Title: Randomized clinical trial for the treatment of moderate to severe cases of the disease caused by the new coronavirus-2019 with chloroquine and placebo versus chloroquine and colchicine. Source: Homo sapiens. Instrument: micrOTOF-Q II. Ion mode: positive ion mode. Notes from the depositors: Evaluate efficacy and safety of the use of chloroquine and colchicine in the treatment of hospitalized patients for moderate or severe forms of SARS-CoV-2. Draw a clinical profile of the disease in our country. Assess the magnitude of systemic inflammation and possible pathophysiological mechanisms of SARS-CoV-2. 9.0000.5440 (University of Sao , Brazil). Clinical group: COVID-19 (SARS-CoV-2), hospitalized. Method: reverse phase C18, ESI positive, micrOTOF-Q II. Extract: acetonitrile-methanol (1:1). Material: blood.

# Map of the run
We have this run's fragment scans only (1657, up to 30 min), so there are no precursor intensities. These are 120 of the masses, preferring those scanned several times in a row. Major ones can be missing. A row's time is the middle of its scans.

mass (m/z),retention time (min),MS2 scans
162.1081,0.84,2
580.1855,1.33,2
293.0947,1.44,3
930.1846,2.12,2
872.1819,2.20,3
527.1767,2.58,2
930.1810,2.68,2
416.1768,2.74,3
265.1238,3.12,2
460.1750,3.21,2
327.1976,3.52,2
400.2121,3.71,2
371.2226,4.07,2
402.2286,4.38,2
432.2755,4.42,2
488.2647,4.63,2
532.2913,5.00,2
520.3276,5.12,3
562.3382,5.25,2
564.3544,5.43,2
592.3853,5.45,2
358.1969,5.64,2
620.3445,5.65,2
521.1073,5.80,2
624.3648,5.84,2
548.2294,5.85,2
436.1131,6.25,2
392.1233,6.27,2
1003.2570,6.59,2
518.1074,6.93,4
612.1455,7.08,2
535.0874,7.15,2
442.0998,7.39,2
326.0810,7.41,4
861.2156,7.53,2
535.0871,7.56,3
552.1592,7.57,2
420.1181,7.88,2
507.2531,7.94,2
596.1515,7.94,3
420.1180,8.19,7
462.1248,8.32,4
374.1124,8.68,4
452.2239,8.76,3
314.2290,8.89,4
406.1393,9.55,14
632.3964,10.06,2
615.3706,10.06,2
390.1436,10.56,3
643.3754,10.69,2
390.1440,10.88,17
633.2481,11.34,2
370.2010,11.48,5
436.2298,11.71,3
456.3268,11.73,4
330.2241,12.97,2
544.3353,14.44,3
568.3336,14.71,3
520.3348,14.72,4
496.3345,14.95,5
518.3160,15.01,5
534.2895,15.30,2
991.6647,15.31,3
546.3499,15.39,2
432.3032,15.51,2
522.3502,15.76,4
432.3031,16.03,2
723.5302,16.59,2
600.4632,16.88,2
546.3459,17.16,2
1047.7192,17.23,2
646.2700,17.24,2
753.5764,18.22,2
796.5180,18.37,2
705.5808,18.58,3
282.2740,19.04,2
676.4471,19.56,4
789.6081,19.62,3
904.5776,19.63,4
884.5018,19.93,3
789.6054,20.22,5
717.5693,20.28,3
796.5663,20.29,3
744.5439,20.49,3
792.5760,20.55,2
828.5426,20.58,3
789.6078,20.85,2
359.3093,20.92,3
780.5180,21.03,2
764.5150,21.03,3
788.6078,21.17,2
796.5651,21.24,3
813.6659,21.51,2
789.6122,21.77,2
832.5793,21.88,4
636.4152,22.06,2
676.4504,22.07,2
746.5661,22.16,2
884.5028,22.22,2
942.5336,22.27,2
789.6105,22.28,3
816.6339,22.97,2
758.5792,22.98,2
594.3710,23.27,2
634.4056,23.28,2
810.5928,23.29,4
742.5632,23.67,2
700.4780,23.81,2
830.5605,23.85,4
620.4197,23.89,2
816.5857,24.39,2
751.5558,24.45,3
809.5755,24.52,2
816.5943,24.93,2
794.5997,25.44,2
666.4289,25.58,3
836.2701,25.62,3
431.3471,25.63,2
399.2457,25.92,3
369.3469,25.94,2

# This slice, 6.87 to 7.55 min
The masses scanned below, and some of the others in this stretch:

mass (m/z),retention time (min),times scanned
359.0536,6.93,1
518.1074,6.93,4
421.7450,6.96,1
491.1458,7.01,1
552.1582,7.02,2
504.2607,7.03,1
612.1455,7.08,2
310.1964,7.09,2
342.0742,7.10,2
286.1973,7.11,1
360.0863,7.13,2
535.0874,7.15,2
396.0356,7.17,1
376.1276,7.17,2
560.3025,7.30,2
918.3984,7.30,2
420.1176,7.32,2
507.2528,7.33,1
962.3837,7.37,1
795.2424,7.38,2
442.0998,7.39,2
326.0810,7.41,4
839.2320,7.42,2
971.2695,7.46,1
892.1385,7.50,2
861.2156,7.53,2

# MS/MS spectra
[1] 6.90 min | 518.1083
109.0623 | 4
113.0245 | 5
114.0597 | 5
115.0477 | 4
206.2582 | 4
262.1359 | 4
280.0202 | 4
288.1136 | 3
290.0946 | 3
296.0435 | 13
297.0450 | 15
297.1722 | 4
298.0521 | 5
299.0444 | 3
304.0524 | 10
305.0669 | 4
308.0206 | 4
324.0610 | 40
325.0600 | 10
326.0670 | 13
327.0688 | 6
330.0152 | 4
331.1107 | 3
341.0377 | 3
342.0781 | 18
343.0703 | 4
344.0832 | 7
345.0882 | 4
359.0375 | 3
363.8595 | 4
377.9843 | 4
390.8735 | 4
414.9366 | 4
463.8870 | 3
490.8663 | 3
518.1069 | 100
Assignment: Best ion formula, uncertain: C24H22ClFN3O7+. A better scan would help confirm this.
Structure candidates for C24H21ClFN3O7 [M+H]+, most likely first:
1-hydroxymidazolam beta-glucuronide, O=C(O)C1OC(OCc2ncc3n2-c2ccc(Cl)cc2C(c2ccccc2F)=NC3)C(O)C(O)C1O (0.24)
4-hydroxymidazolam beta-glucuronide, Cc1ncc2n1-c1ccc(Cl)cc1C(c1ccccc1F)=NC2OC1OC(C(=O)O)C(O)C(O)C1O (0.09)
O=C(O)C1OC(OCc2cnc3n2-c2ccc(Cl)cc2C(c2ccccc2F)=NC3)C(O)C(O)C1O (0.07)
something else (0.60)

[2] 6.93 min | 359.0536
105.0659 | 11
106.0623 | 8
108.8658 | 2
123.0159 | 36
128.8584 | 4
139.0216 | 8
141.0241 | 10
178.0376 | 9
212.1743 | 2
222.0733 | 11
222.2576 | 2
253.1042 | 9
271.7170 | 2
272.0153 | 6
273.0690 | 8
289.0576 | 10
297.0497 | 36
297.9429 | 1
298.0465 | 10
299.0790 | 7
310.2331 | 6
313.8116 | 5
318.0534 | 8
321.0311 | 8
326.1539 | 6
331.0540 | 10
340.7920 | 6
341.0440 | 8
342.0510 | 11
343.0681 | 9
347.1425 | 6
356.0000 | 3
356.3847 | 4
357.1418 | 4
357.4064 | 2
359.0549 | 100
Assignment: Precursor loses H2O to 341.0440. Formula candidates: C13H15N2O8S+, score 0.29.

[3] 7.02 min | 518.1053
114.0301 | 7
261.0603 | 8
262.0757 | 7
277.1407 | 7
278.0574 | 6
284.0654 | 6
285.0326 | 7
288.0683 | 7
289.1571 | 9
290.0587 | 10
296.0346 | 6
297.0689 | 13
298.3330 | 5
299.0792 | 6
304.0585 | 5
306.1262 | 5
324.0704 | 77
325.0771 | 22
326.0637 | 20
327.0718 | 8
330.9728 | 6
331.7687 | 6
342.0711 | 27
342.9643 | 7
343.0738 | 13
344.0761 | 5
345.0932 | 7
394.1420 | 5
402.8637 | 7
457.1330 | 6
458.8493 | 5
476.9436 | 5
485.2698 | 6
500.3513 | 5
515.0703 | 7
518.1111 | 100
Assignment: Best ion formula, uncertain: C24H22ClFN3O7+. A better scan would help confirm this.
Structure candidates for C24H21ClFN3O7 [M+H]+, most likely first:
1-hydroxymidazolam beta-glucuronide, O=C(O)C1OC(OCc2ncc3n2-c2ccc(Cl)cc2C(c2ccccc2F)=NC3)C(O)C(O)C1O (0.24)
4-hydroxymidazolam beta-glucuronide, Cc1ncc2n1-c1ccc(Cl)cc1C(c1ccccc1F)=NC2OC1OC(C(=O)O)C(O)C(O)C1O (0.09)
O=C(O)C1OC(OCc2cnc3n2-c2ccc(Cl)cc2C(c2ccccc2F)=NC3)C(O)C(O)C1O (0.07)
something else (0.60)
Peak assignments:
114.0301 = C3H4N3O2+
518.1111 = C24H22ClFN3O7+ (precursor)

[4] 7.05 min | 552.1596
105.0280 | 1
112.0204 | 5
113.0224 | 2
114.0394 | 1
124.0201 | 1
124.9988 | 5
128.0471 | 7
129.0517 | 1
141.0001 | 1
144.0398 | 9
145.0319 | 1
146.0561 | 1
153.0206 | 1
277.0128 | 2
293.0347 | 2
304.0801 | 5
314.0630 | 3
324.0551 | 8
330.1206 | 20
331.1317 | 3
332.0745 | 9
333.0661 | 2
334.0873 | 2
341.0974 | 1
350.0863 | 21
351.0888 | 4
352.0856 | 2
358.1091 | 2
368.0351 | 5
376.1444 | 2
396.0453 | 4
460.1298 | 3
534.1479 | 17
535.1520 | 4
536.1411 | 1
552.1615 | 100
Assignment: Precursor loses H2O to 534.1479. Formula candidates: C27H26N3O10+, score 0.24.

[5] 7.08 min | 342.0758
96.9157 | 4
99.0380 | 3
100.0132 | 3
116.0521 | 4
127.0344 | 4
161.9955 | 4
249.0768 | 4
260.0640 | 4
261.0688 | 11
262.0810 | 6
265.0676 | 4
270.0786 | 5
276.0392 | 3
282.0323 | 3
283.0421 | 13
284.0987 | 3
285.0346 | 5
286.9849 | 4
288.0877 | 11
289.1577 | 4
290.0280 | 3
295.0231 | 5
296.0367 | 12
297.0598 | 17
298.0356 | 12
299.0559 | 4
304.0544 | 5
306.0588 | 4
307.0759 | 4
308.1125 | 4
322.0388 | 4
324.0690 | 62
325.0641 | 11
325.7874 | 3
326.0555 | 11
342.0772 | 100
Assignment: Likely alpha-Hydroxymidazolam, OCc1ncc2n1-c1ccc(Cl)cc1C(c1ccccc1F)=NC2 (C18H13ClFN3O, [M+H]+). A better scan would help confirm this.
Structure candidates for C18H13ClFN3O [M+H]+, most likely first:
alpha-Hydroxymidazolam, OCc1ncc2n1-c1ccc(Cl)cc1C(c1ccccc1F)=NC2 (0.73)
something else (0.27)
Peak assignments:
260.0640 = C15H12ClFN+ (loss of C3H2N2O)
283.0421 = C16H9ClFN2+ (loss of C2H5NO)
296.0367 = C16H8ClFN3+ (loss of C2H6O)
297.0598 = C17H11ClFN2+ (loss of CH3NO)
324.0690 = C18H12ClFN3+ (loss of H2O)
342.0772 = C18H14ClFN3O+ (precursor)

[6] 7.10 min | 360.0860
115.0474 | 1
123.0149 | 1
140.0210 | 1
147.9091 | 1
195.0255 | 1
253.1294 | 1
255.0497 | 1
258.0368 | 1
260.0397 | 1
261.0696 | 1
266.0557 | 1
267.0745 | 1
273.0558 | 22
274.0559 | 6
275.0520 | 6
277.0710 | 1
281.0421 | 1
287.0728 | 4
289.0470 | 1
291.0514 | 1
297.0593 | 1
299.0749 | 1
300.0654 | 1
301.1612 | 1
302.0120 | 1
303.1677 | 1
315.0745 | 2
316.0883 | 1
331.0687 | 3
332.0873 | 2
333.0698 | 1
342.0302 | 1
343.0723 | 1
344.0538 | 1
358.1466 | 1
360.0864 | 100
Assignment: Unknown.

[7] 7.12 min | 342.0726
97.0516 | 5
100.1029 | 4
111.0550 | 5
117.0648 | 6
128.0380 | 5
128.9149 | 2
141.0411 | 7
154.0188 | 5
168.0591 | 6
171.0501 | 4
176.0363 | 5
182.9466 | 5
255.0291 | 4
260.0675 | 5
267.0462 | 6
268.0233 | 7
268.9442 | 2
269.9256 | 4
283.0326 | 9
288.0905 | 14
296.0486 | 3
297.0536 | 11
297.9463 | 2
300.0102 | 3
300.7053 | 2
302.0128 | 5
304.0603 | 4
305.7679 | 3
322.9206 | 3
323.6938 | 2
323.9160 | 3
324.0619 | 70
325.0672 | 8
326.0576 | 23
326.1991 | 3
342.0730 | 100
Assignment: Precursor loses H2O to 324.0619, CH3NO to 297.0536. Fragments with one fitting formula: 111.0550 C5H7N2O+.

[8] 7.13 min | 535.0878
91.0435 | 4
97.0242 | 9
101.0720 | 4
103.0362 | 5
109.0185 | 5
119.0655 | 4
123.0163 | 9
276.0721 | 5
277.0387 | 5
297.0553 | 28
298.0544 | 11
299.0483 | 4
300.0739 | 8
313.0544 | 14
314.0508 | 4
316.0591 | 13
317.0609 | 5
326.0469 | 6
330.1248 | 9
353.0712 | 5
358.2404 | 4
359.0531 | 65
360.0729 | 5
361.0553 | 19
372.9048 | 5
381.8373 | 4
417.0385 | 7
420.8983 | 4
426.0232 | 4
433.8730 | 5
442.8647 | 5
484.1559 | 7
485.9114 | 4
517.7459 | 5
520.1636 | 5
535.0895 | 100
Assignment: Precursor loses C6H8O6 to 359.0531. Fragments with one fitting formula: 101.0720 C4H9N2O+.

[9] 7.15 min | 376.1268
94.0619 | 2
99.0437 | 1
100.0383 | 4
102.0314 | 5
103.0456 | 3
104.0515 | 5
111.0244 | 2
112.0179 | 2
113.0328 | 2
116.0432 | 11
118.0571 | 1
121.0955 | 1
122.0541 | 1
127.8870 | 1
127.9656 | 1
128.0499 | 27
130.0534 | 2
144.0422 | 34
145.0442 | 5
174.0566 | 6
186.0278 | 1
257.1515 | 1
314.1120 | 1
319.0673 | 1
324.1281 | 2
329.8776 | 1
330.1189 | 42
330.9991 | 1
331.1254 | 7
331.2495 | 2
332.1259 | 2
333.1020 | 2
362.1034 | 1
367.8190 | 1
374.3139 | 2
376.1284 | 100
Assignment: Precursor loses CH2O2 to 330.1189. Fragments with one fitting formula: 128.0499 C9H6N+.

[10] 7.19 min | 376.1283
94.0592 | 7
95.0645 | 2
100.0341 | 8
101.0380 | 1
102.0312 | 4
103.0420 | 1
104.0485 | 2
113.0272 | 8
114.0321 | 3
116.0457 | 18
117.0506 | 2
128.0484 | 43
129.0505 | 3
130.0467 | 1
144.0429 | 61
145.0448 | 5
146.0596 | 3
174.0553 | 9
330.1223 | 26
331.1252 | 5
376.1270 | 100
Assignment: [M+H]+ of C18H21N3O4S; a weak lead is Cc1onc(-c2ccccc2)c1C(=O)NCC1NC(C(=O)O)C(C)(C)S1 or something close to it.
Structure candidates for C18H21N3O4S [M+H]+, most likely first:
Cc1onc(-c2ccccc2)c1C(=O)NCC1NC(C(=O)O)C(C)(C)S1 (0.43)
something else (0.57)
Peak assignments:
116.0457 = C3H6N3O2+
128.0484 = C9H6N+
144.0429 = C9H6NO+
146.0596 = C9H8NO+
174.0553 = C10H8NO2+
376.1270 = C18H22N3O4S+ (precursor)

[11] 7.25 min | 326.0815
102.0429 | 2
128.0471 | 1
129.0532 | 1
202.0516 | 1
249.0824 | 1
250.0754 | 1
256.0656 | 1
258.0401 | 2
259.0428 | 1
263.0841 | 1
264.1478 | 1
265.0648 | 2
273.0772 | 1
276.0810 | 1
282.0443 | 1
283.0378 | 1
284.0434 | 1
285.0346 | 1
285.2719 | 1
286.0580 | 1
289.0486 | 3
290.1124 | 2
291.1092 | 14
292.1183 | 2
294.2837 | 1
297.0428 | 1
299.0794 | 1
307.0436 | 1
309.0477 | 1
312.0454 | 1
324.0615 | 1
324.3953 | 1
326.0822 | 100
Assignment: Best ion formula, uncertain: C18H14ClFN3+.

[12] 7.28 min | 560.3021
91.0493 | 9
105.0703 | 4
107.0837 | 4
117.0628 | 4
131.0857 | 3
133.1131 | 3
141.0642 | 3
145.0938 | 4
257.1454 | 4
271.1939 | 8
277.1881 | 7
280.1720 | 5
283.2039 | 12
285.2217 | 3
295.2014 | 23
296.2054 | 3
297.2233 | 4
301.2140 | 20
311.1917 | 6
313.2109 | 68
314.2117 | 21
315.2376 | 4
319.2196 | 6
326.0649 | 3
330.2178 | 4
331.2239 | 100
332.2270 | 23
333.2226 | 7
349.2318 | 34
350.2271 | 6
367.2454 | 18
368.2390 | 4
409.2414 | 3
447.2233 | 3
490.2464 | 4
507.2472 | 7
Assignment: Best ion formula, uncertain: C27H46NO11+. A better scan would help confirm this.

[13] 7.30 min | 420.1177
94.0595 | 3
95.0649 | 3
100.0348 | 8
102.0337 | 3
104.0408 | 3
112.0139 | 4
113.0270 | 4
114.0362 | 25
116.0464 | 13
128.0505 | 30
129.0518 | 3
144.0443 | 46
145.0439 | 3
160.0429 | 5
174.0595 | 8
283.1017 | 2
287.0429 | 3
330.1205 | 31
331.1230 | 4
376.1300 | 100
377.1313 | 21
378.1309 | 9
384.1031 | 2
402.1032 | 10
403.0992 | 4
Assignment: Best formula C20H19F2N3O3S as [M+H]+; not identified further.
Peak assignments:
160.0429 = C6H10NO2S+
376.1300 = C19H20F2N3OS+ (loss of CO2)
402.1032 = C20H18F2N3O2S+ (loss of H2O)

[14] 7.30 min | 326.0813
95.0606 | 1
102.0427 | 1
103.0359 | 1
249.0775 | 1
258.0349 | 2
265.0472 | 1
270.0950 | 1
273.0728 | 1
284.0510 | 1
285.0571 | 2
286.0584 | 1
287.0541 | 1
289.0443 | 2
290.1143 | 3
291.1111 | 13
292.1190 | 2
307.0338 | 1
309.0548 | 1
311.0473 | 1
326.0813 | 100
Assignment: [M+H]+ of C18H13ClFN3: Midazolam, Cc1ncc2n1-c1ccc(Cl)cc1C(c1ccccc1F)=NC2.

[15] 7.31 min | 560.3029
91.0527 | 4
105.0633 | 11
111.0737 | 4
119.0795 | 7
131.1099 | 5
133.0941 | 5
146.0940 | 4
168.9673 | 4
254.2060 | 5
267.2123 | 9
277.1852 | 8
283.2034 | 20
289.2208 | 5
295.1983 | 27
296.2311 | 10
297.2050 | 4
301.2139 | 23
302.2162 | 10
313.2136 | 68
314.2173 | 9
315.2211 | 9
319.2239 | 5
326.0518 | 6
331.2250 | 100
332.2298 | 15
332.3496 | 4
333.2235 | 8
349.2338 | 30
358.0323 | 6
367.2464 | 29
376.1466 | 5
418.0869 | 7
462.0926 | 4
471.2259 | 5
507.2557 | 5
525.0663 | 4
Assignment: Best ion formula, uncertain: C27H46NO11+.
Peak assignments:
91.0527 = C7H7+
267.2123 = C20H27+
283.2034 = C20H27O+
301.2139 = C20H29O2+
319.2239 = C20H31O3+
331.2250 = C21H31O3+
349.2338 = C21H33O4+
367.2464 = C21H35O5+
507.2557 = C27H39O9+ (loss of 2 H2O + NH3)

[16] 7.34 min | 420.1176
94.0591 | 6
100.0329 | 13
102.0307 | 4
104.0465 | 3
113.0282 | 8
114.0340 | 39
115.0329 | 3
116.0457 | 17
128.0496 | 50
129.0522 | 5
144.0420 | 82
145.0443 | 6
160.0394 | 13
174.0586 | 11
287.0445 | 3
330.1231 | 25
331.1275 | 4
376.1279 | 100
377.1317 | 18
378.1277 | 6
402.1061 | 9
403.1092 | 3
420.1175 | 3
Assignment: Precursor loses CO2 to 376.1279. Fragments with one fitting formula: 128.0496 C9H6N+. Formula candidates: C20H17F3N3O4+, score 0.47.

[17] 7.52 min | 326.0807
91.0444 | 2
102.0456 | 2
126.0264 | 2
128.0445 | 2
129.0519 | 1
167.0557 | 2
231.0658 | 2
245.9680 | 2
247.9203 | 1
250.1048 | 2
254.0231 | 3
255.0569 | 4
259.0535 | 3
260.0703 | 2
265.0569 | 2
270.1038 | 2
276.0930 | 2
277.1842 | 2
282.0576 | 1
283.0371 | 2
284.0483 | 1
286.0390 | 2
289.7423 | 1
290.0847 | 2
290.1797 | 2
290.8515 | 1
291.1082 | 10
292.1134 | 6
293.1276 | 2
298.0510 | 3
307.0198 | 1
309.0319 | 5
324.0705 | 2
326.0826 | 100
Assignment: Ion formula C18H14ClFN3+; adduct and structure open. A better scan would help confirm this.

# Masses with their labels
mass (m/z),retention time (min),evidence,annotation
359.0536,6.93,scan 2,not assigned
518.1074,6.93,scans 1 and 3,tentatively C24H22ClFN3O7+
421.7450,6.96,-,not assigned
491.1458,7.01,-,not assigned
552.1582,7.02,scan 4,not assigned
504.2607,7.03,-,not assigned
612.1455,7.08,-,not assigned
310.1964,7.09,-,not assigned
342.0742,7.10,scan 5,"likely alpha-Hydroxymidazolam, C18H13ClFN3O [M+H]+"
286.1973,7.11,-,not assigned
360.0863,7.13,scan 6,not assigned
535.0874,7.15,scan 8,not assigned
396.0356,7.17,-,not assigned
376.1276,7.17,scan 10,"tentatively Cc1onc(-c2ccccc2)c1C(=O)NCC1NC(C(=O)O)C(C)(C)S1 or an isomer, C18H21N3O4S [M+H]+"
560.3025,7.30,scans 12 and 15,tentatively C27H46NO11+
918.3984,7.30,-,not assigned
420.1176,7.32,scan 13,probably C20H19F2N3O3S [M+H]+
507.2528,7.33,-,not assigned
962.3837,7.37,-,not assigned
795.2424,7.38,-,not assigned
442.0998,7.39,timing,probably [M+Na]+ of the molecule that gives 420.1176 (C20H19F2N3O3S)
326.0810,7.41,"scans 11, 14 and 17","likely Midazolam, C18H13ClFN3 [M+H]+"
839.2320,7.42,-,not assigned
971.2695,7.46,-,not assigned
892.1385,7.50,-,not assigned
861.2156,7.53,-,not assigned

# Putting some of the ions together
- At 7.32 min, 2 masses probably come from one molecule, C20H19F2N3O3S: 420.1176 [M+H]+ and 442.0998 [M+Na]+.